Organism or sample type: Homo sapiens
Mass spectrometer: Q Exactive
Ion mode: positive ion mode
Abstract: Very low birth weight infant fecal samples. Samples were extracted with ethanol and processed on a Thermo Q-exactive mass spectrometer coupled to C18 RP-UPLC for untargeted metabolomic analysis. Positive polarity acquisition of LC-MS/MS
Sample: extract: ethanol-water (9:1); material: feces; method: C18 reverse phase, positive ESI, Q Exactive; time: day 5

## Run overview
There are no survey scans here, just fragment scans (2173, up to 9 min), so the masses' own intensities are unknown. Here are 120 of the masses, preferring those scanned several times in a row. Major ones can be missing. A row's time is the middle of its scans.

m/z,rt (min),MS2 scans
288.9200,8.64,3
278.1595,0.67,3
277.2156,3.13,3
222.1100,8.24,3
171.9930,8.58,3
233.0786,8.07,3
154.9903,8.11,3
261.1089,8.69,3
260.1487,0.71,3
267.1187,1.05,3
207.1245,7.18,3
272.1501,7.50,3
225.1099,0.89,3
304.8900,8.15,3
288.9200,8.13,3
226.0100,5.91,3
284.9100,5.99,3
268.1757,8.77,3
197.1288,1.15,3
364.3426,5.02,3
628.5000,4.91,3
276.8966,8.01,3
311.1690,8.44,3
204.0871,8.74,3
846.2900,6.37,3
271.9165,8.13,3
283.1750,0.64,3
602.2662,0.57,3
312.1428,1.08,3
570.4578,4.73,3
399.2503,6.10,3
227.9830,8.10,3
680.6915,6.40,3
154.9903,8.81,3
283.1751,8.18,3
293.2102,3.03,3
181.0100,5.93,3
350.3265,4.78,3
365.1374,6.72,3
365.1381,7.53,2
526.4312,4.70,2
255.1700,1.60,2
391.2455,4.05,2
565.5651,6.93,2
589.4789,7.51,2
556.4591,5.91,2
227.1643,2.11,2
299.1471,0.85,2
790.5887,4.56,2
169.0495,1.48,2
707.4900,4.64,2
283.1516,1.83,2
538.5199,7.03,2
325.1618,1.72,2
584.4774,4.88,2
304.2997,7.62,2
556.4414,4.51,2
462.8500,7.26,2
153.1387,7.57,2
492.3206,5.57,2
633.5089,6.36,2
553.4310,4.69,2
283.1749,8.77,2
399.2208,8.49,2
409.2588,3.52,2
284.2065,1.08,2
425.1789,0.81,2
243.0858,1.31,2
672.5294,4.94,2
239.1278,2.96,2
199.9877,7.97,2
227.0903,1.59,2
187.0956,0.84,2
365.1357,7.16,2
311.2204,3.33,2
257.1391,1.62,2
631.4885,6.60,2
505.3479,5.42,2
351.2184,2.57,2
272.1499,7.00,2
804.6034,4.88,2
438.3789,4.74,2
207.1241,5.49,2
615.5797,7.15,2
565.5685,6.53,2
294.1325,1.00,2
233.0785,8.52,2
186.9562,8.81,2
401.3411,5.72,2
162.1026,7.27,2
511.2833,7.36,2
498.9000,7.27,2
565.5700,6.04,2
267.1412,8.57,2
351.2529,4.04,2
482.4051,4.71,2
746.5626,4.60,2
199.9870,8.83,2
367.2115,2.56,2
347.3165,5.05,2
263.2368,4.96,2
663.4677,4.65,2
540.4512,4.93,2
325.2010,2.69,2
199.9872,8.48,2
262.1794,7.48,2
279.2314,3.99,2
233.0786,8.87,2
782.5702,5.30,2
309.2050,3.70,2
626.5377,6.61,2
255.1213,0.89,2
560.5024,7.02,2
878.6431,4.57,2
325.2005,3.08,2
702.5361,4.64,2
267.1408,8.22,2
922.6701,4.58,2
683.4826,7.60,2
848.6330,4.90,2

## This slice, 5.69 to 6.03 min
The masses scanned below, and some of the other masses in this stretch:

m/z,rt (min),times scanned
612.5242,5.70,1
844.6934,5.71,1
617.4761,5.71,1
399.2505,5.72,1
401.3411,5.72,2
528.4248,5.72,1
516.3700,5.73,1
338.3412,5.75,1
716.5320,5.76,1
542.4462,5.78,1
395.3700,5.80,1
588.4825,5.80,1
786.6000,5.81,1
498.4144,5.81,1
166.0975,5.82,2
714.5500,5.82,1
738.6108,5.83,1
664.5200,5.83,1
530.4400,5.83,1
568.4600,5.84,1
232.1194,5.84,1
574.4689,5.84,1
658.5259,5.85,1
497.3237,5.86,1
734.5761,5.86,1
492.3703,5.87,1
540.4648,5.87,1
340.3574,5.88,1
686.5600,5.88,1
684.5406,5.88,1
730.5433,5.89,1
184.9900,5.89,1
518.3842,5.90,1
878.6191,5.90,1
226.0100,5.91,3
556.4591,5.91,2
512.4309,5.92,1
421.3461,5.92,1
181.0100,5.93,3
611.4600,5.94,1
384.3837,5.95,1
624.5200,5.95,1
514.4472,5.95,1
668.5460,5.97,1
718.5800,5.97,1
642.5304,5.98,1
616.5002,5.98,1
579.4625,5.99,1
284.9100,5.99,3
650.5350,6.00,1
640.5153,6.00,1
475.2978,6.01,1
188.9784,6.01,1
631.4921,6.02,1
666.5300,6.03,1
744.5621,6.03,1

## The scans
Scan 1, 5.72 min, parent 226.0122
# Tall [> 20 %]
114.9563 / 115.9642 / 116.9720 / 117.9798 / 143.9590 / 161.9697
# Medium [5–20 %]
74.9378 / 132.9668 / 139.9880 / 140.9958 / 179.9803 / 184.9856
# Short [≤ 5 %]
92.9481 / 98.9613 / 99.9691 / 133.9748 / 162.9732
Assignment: Reads as inorganic or metal-containing ion.

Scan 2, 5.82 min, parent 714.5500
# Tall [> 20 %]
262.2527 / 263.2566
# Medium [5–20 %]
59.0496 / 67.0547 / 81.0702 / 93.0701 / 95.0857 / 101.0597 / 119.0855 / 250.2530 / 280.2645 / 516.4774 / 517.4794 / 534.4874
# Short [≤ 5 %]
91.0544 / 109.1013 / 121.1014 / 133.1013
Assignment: Likely formula C40H75NO9 ([M+H]+, ion C40H76NO9+).
Assigned peaks: 59.0496: C3H7O+ | 67.0547: C5H7+ | 81.0702: C6H9+ | 91.0544: C7H7+ | 93.0701: C7H9+ | 95.0857: C7H11+ | 101.0597: C5H9O2+ | 109.1013: C8H13+ | 119.0855: C9H11+ | 121.1014: C9H13+ | 133.1013: C10H13+ | 250.2530: C17H32N+ | 262.2527: C18H32N+ | 280.2645: C18H34NO+ | 516.4774: C34H62NO2+ | 534.4874: C34H64NO3+

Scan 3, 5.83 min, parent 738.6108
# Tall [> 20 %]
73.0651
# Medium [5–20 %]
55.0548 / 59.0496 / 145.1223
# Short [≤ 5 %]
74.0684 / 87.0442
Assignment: Ion formula probably C40H84NO10+. Another ion of the same compound would help confirm this.
Assigned peaks: 55.0548: C4H7+ | 59.0496: C3H7O+ | 73.0651: C4H9O+ | 87.0442: C4H7O2+ | 145.1223: C8H17O2+

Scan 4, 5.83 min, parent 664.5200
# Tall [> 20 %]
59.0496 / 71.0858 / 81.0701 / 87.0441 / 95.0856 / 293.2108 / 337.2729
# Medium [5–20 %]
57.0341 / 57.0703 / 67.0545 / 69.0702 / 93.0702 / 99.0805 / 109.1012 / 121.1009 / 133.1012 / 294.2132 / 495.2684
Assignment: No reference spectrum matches. Formula: undetermined. Low-mass fragments fit 133.1012 C10H13+, 121.1009 C9H13+, 109.1012 C8H13+, 95.0856 C7H11+, 93.0702 C7H9+, 87.0441 C4H7O2+, 81.0701 C6H9+, 71.0858 C5H11+, 69.0702 C5H9+, 67.0545 C5H7+, 59.0496 C3H7O+, 57.0703 C4H9+, 57.0341 C3H5O+.

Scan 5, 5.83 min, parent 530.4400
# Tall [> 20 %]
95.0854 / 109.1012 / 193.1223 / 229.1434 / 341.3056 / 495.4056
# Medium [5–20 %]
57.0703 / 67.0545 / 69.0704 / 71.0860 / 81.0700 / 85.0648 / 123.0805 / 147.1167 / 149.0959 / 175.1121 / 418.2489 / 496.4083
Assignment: Ion formula probably C30H60NO6+.
Assigned peaks: 57.0703: C4H9+ | 67.0545: C5H7+ | 69.0704: C5H9+ | 71.0860: C5H11+ | 81.0700: C6H9+ | 85.0648: C5H9O+ | 95.0854: C7H11+ | 109.1012: C8H13+ | 123.0805: C8H11O+ | 147.1167: C11H15+ | 149.0959: C10H13O+ | 175.1121: C12H15O+ | 193.1223: C12H17O2+ | 229.1434: C12H21O4+ | 341.3056: C21H41O3+ | 495.4056: C30H55O5+

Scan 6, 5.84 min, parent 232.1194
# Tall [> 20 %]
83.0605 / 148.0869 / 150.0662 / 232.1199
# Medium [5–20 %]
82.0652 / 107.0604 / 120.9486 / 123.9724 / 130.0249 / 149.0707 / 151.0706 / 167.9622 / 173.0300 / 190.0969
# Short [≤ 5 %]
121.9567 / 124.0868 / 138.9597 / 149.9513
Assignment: Likely formula C11H13N5O ([M+H]+, ion C11H14N5O+).
Assigned peaks: 82.0652: C5H8N+ | 83.0605: C4H7N2+ | 107.0604: C6H7N2+ | 148.0869: C8H10N3+ | 149.0707: C8H9N2O+ | 150.0662: C7H8N3O+ | 190.0969: C10H12N3O+ | 232.1199: C11H14N5O+ (precursor)

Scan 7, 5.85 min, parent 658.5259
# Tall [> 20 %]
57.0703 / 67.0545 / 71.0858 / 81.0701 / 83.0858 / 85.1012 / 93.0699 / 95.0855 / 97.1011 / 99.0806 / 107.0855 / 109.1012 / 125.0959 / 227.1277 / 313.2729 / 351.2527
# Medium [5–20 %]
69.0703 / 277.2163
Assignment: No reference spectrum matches. Tentative formulas, best first: C37H72NO8+ 0.54. If C37H72NO8+: fragments: 351.2527 C21H35O4+, 313.2729 C19H37O3+, 277.2163 C18H29O2+, 227.1277 C12H19O4+, 125.0959 C8H13O+, 109.1012 C8H13+, 107.0855 C8H11+, 99.0806 C6H11O+, 97.1011 C7H13+, 95.0855 C7H11+, 93.0699 C7H9+, 85.1012 C6H13+, 83.0858 C6H11+, 81.0701 C6H9+, 71.0858 C5H11+, 69.0703 C5H9+, 67.0545 C5H7+, 57.0703 C4H9+.

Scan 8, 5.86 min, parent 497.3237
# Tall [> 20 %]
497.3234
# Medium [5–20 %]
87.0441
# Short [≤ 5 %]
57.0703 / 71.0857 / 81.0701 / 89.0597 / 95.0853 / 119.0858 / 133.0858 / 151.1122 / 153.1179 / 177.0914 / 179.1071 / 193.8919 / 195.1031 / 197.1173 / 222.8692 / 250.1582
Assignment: Tentatively 2-[2-[(Z)-octadec-9-enoyl]oxyethoxy]ethyl benzoate, CCCCCCCCC=CCCCCCCCC(=O)OCCOCCOC(=O)c1ccccc1 or a related isomer (C29H46O5, [M+Na]+). Another ion of the same compound would help confirm this.
Assigned peaks: 57.0703: C4H9+ | 71.0857: C5H11+ | 81.0701: C6H9+ | 87.0441: C4H7O2+ | 95.0853: C7H11+ | 119.0858: C9H11+ | 151.1122: C10H15O+ | 177.0914: C11H13O2+ | 179.1071: C11H15O2+ | 195.1031: C11H15O3+ | 197.1173: C11H17O3+ | 250.1582: C15H22O3+• | 497.3234: C29H46NaO5+ (precursor)

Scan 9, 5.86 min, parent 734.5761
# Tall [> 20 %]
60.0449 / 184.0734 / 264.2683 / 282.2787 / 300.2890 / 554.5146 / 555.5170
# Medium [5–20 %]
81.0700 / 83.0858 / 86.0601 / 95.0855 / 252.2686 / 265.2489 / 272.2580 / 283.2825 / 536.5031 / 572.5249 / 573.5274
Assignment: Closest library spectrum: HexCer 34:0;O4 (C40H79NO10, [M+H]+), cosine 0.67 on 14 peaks; too weak to name it. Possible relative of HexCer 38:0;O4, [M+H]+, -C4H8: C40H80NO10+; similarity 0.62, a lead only. Tentative formulas, best first: C40H80NO10+ 0.52. If C40H80NO10+: fragment formulas: 573.5274 C38H69O3+, 572.5249 C34H70NO5+, 554.5146 C34H68NO4+, 536.5031 C34H66NO3+, 300.2890 C18H38NO2+, 282.2787 C18H36NO+, 272.2580 C16H34NO2+, 264.2683 C18H34N+, 252.2686 C17H34N+, 95.0855 C7H11+, 86.0601 C4H8NO+, 83.0858 C6H11+, 81.0700 C6H9+, 60.0449 C2H6NO+. Neutral losses: C6H10O5 to 572.5249, C6H12O6 to 554.5146.

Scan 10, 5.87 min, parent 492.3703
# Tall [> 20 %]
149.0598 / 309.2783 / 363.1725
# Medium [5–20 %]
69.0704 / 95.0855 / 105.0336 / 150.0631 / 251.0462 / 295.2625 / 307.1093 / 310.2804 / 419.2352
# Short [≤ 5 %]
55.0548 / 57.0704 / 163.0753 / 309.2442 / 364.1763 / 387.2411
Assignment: Elutes with scan 8, and together they fit one molecule, C29H46O5, as [M+Na]+ there and [M+NH4]+ here. [M+NH4]+ of C29H46O5; probably 2-[2-[(Z)-octadec-9-enoyl]oxyethoxy]ethyl benzoate, CCCCCCCCC=CCCCCCCCC(=O)OCCOCCOC(=O)c1ccccc1 or a near isomer. Likely class: Benzene and substituted derivatives.
Assigned peaks: 69.0704: C5H9+ | 95.0855: C7H11+ | 105.0336: C7H5O+ | 149.0598: C9H9O2+ | 295.2625: C19H35O2+ | 309.2783: C20H37O2+

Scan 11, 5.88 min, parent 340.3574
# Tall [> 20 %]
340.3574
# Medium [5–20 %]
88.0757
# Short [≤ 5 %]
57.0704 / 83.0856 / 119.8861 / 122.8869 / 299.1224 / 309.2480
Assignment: Ion formula probably C22H46NO+.
Assigned peaks: 57.0704: C4H9+ | 83.0856: C6H11+ | 88.0757: C4H10NO+ | 340.3574: C22H46NO+ (precursor)
Structure candidates for C22H45NO [M+H]+, most likely first: Docosanamide, CCCCCCCCCCCCCCCCCCCCCC(N)=O, p=0.20 | 4-octadecylmorpholine, CCCCCCCCCCCCCCCCCCN1CCOCC1, p=0.08 | 2-methyl-N-(10-methyl-10-propan-2-yltetradecyl)propanamide, CCCCC(C)(CCCCCCCCCNC(=O)C(C)C)C(C)C, p=0.05 | 4-(16-methylheptadecyl)morpholine, CC(C)CCCCCCCCCCCCCCCN1CCOCC1, p=0.03 | something else, p=0.64

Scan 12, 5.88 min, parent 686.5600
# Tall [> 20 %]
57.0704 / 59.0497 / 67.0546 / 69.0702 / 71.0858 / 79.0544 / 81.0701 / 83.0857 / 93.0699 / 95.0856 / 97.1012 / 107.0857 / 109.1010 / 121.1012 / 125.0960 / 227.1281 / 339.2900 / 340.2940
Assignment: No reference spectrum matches. Formula: undetermined. Low-mass fragments fit 121.1012 C9H13+, 109.1010 C8H13+, 107.0857 C8H11+, 97.1012 C7H13+, 95.0856 C7H11+, 93.0699 C7H9+, 83.0857 C6H11+, 81.0701 C6H9+, 79.0544 C6H7+, 71.0858 C5H11+, 69.0702 C5H9+, 67.0546 C5H7+, 59.0497 C3H7O+, 57.0704 C4H9+.

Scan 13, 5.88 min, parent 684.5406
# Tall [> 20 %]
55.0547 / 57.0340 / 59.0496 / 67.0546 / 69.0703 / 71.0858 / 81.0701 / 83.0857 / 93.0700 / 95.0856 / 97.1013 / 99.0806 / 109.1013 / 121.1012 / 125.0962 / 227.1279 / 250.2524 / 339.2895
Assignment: Ion formula probably C39H74NO8+.
Assigned peaks: 55.0547: C4H7+ | 57.0340: C3H5O+ | 59.0496: C3H7O+ | 67.0546: C5H7+ | 69.0703: C5H9+ | 71.0858: C5H11+ | 81.0701: C6H9+ | 83.0857: C6H11+ | 93.0700: C7H9+ | 95.0856: C7H11+ | 97.1013: C7H13+ | 99.0806: C6H11O+ | 109.1013: C8H13+ | 121.1012: C9H13+ | 125.0962: C8H13O+ | 227.1279: C12H19O4+ | 250.2524: C17H32N+ | 339.2895: C21H39O3+

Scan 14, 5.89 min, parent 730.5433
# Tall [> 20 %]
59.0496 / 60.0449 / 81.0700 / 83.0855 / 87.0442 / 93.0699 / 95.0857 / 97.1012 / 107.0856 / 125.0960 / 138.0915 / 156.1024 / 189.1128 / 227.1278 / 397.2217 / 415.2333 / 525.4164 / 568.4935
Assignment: Ion formula probably C40H76NO10+.
Assigned peaks: 59.0496: C3H7O+ | 60.0449: C2H6NO+ | 81.0700: C6H9+ | 83.0855: C6H11+ | 87.0442: C4H7O2+ | 93.0699: C7H9+ | 95.0857: C7H11+ | 97.1012: C7H13+ | 107.0856: C8H11+ | 125.0960: C8H13O+ | 138.0915: C8H12NO+ | 156.1024: C8H14NO2+ | 189.1128: C9H17O4+ | 227.1278: C12H19O4+ | 397.2217: C21H33O7+ | 415.2333: C21H35O8+ | 525.4164: C31H57O6+ | 568.4935: C34H66NO5+

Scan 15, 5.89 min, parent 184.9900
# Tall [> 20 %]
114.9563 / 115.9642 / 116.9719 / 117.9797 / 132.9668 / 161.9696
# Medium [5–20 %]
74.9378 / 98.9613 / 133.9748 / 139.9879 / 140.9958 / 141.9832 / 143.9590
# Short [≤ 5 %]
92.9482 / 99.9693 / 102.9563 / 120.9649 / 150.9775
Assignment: Reads as inorganic or metal-containing ion.

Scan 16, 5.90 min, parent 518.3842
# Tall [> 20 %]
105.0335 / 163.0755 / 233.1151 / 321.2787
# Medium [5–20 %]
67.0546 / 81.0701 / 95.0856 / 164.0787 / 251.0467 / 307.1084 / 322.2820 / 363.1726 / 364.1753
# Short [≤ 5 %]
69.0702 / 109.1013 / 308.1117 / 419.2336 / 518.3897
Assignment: Ion formula probably C31H52NO5+.
Assigned peaks: 67.0546: C5H7+ | 69.0702: C5H9+ | 81.0701: C6H9+ | 95.0856: C7H11+ | 105.0335: C7H5O+ | 109.1013: C8H13+ | 163.0755: C10H11O2+ | 321.2787: C21H37O2+ | 518.3897: C31H52NO5+ (precursor)

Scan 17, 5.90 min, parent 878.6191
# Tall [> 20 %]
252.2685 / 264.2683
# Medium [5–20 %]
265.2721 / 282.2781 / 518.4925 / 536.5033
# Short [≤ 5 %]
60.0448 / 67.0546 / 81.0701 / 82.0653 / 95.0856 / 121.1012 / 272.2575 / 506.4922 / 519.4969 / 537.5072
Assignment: A weak lead: Hex2Cer 34:1;O3, C46H87NO14, [M+H]+.
Assigned peaks: 252.2685: C17H34N+ | 264.2683: C18H34N+ | 282.2781: C18H36NO+ | 506.4922: C33H64NO2+ | 518.4925: C34H64NO2+ | 536.5033: C34H66NO3+

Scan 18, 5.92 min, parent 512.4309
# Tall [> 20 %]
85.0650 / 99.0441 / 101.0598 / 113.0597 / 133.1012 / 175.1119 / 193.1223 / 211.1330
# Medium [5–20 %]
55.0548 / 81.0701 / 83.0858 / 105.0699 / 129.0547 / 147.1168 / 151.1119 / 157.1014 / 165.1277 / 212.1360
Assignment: Likely formula C30H54O5 ([M+NH4]+, ion C30H58NO5+).
Assigned peaks: 55.0548: C4H7+ | 81.0701: C6H9+ | 83.0858: C6H11+ | 85.0650: C5H9O+ | 99.0441: C5H7O2+ | 101.0598: C5H9O2+ | 105.0699: C8H9+ | 113.0597: C6H9O2+ | 129.0547: C6H9O3+ | 133.1012: C10H13+ | 147.1168: C11H15+ | 151.1119: C10H15O+ | 157.1014: C12H13+ | 165.1277: C11H17O+ | 175.1119: C12H15O+ | 193.1223: C12H17O2+ | 211.1330: C12H19O3+

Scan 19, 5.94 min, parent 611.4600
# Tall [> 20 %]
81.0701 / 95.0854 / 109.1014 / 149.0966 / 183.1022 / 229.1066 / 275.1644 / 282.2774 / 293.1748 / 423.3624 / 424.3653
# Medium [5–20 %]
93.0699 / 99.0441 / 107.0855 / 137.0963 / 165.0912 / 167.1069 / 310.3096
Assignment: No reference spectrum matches. Formula: undetermined. Low-mass fragments fit 149.0966 C10H13O+, 109.1014 C8H13+, 107.0855 C8H11+, 95.0854 C7H11+, 93.0699 C7H9+, 81.0701 C6H9+.

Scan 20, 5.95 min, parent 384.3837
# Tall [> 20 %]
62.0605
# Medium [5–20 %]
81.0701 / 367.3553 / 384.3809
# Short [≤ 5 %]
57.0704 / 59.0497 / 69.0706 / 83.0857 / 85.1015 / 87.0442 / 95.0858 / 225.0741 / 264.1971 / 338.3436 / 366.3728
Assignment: N-acylethanolamine; NAE 22:0; C24H49NO2; [M+H]+. Branching and the place of the chain on the backbone are not determined.
Assigned peaks: 62.0605: C2H8NO+ | 81.0701: C6H9+ | 367.3553: C24H47O2+ | 384.3809: C24H50NO2+ (precursor)

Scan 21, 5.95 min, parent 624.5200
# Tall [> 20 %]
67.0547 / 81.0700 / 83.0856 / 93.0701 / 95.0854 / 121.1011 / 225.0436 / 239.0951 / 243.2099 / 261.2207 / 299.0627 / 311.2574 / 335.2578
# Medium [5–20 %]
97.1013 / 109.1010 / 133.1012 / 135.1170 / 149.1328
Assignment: Ion formula probably C37H70NO6+.
Assigned peaks: 67.0547: C5H7+ | 81.0700: C6H9+ | 83.0856: C6H11+ | 93.0701: C7H9+ | 95.0854: C7H11+ | 97.1013: C7H13+ | 109.1010: C8H13+ | 121.1011: C9H13+ | 133.1012: C10H13+ | 135.1170: C10H15+ | 149.1328: C11H17+ | 243.2099: C18H27+ | 261.2207: C18H29O+ | 311.2574: C19H35O3+ | 335.2578: C21H35O3+

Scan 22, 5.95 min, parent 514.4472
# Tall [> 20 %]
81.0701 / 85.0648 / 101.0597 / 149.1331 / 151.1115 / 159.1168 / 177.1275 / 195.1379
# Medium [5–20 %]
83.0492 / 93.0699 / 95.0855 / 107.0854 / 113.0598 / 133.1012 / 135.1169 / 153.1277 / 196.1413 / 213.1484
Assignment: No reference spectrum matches. Tentative formulas, best first: C30H60NO5+ 0.79. If C30H60NO5+: assigned ions: 213.1484 C12H21O3+, 195.1379 C12H19O2+, 177.1275 C12H17O+, 159.1168 C12H15+, 153.1277 C10H17O+, 151.1115 C10H15O+, 149.1331 C11H17+, 135.1169 C10H15+, 133.1012 C10H13+, 113.0598 C6H9O2+, 107.0854 C8H11+, 101.0597 C5H9O2+, 95.0855 C7H11+, 93.0699 C7H9+, 85.0648 C5H9O+, 83.0492 C5H7O+, 81.0701 C6H9+.

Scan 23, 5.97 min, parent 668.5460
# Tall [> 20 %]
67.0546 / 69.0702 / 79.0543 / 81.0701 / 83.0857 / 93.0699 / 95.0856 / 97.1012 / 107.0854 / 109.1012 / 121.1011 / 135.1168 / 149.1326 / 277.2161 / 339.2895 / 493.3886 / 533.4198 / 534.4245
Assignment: Ion formula probably C39H74NO7+.
Assigned peaks: 67.0546: C5H7+ | 69.0702: C5H9+ | 79.0543: C6H7+ | 81.0701: C6H9+ | 83.0857: C6H11+ | 93.0699: C7H9+ | 95.0856: C7H11+ | 97.1012: C7H13+ | 107.0854: C8H11+ | 109.1012: C8H13+ | 121.1011: C9H13+ | 135.1168: C10H15+ | 149.1326: C11H17+ | 277.2161: C18H29O2+ | 339.2895: C21H39O3+ | 493.3886: C30H53O5+

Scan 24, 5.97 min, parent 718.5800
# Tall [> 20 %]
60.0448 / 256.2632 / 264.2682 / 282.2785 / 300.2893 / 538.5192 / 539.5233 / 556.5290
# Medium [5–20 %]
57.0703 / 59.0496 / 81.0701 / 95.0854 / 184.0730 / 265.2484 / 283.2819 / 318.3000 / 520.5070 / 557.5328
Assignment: Likely formula C40H79NO9 ([M+H]+, ion C40H80NO9+). Likely class: Fatty Acyls.
Assigned peaks: 57.0703: C4H9+ | 59.0496: C3H7O+ | 60.0448: C2H6NO+ | 81.0701: C6H9+ | 95.0854: C7H11+ | 256.2632: C16H34NO+ | 264.2682: C18H34N+ | 282.2785: C18H36NO+ | 300.2893: C18H38NO2+ | 318.3000: C18H40NO3+ | 520.5070: C34H66NO2+ | 538.5192: C34H68NO3+ | 556.5290: C34H70NO4+

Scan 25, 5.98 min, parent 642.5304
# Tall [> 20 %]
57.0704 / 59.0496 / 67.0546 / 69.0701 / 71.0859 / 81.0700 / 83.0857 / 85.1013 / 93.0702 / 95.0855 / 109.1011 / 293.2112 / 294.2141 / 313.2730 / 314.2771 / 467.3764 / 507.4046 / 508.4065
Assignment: Ion formula probably C37H72NO7+.
Assigned peaks: 57.0704: C4H9+ | 59.0496: C3H7O+ | 67.0546: C5H7+ | 69.0701: C5H9+ | 71.0859: C5H11+ | 81.0700: C6H9+ | 83.0857: C6H11+ | 85.1013: C6H13+ | 93.0702: C7H9+ | 95.0855: C7H11+ | 109.1011: C8H13+ | 293.2112: C18H29O3+ | 313.2730: C19H37O3+ | 467.3764: C28H51O5+

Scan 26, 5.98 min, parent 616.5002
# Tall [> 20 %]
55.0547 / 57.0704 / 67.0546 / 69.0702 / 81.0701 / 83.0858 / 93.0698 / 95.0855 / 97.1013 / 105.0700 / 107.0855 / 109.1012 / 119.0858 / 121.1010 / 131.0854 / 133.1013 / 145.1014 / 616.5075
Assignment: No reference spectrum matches. Formula: undetermined. Low-mass fragments fit 145.1014 C11H13+, 133.1013 C10H13+, 131.0854 C10H11+, 121.1010 C9H13+, 119.0858 C9H11+, 109.1012 C8H13+, 107.0855 C8H11+, 105.0700 C8H9+, 97.1013 C7H13+, 95.0855 C7H11+, 93.0698 C7H9+, 83.0858 C6H11+, 81.0701 C6H9+, 69.0702 C5H9+, 67.0546 C5H7+, 57.0704 C4H9+, 55.0547 C4H7+.

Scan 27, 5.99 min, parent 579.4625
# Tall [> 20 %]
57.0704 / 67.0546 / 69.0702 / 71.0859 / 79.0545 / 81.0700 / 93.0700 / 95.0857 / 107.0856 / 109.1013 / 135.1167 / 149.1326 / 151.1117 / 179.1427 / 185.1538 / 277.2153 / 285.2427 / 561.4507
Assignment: Ion formula probably C35H63O6+.
Assigned peaks: 57.0704: C4H9+ | 67.0546: C5H7+ | 69.0702: C5H9+ | 71.0859: C5H11+ | 79.0545: C6H7+ | 81.0700: C6H9+ | 93.0700: C7H9+ | 95.0857: C7H11+ | 107.0856: C8H11+ | 109.1013: C8H13+ | 135.1167: C10H15+ | 149.1326: C11H17+ | 151.1117: C10H15O+ | 179.1427: C12H19O+ | 185.1538: C11H21O2+ | 277.2153: C18H29O2+ | 285.2427: C17H33O3+ | 561.4507: C35H61O5+

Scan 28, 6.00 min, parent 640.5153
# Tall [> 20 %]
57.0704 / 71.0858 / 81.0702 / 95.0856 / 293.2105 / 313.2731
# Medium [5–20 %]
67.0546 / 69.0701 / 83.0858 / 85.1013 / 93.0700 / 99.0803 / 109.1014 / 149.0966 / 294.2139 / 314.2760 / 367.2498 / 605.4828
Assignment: Likely formula C37H66O7 ([M+NH4]+, ion C37H70NO7+). This scan alone may not settle the call.
Assigned peaks: 57.0704: C4H9+ | 67.0546: C5H7+ | 69.0701: C5H9+ | 71.0858: C5H11+ | 81.0702: C6H9+ | 83.0858: C6H11+ | 85.1013: C6H13+ | 93.0700: C7H9+ | 95.0856: C7H11+ | 99.0803: C6H11O+ | 109.1014: C8H13+ | 149.0966: C10H13O+ | 293.2105: C18H29O3+ | 313.2731: C19H37O3+ | 367.2498: C21H35O5+

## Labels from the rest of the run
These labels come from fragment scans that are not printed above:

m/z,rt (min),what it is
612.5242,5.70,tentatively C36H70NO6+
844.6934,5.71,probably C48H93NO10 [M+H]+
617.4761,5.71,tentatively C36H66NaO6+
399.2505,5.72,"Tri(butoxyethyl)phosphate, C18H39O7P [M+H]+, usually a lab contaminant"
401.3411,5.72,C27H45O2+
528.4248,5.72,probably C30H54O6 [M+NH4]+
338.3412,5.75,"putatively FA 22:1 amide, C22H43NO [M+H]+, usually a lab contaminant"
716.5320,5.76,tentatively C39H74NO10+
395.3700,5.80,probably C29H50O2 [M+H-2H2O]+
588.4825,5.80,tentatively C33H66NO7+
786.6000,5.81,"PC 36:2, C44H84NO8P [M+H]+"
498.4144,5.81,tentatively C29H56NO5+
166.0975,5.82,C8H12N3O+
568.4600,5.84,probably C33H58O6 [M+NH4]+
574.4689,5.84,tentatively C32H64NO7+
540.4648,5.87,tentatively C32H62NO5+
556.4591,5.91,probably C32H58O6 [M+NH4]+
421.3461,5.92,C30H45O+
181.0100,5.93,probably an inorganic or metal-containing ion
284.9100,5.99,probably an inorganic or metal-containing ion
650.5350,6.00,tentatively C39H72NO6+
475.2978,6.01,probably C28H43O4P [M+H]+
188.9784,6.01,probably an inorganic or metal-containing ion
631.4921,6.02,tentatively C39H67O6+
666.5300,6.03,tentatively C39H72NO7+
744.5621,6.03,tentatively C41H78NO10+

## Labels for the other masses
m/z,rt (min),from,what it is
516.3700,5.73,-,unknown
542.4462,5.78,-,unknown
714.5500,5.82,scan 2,probably C40H75NO9 [M+H]+
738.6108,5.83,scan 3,tentatively C40H84NO10+
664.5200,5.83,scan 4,unknown
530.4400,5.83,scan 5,tentatively C30H60NO6+
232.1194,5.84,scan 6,probably C11H13N5O [M+H]+
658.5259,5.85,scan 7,unknown
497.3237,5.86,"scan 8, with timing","probably [M+Na]+ of the molecule that gives 492.3703 (C29H46O5), usually a lab contaminant"
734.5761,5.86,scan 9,unknown
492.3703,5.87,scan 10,"likely 2-[2-[(Z)-octadec-9-enoyl]oxyethoxy]ethyl benzoate or an isomer, C29H46O5 [M+NH4]+, usually a lab contaminant"
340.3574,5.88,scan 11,tentatively C22H46NO+
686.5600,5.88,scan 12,unknown
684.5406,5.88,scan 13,tentatively C39H74NO8+
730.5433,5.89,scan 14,tentatively C40H76NO10+
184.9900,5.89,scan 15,probably an inorganic or metal-containing ion
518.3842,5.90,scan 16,tentatively C31H52NO5+
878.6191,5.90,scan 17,"tentatively Hex2Cer 34:1;O3, C46H87NO14 [M+H]+"
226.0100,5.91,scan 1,probably an inorganic or metal-containing ion
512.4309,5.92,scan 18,probably C30H54O5 [M+NH4]+
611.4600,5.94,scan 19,unknown
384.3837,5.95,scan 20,"NAE 22:0, C24H49NO2 [M+H]+"
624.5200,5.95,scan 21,tentatively C37H70NO6+
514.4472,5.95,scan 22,unknown
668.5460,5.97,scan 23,tentatively C39H74NO7+
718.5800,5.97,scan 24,probably C40H79NO9 [M+H]+
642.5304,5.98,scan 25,tentatively C37H72NO7+
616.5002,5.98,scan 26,unknown
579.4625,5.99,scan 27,tentatively C35H63O6+
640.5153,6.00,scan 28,probably C37H66O7 [M+NH4]+

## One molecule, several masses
- At 5.87 min, 2 masses probably come from one molecule, likely 2-[2-[(Z)-octadec-9-enoyl]oxyethoxy]ethyl benzoate or an isomer (C29H46O5), usually a lab contaminant: 492.3703 [M+NH4]+ and 497.3237 [M+Na]+.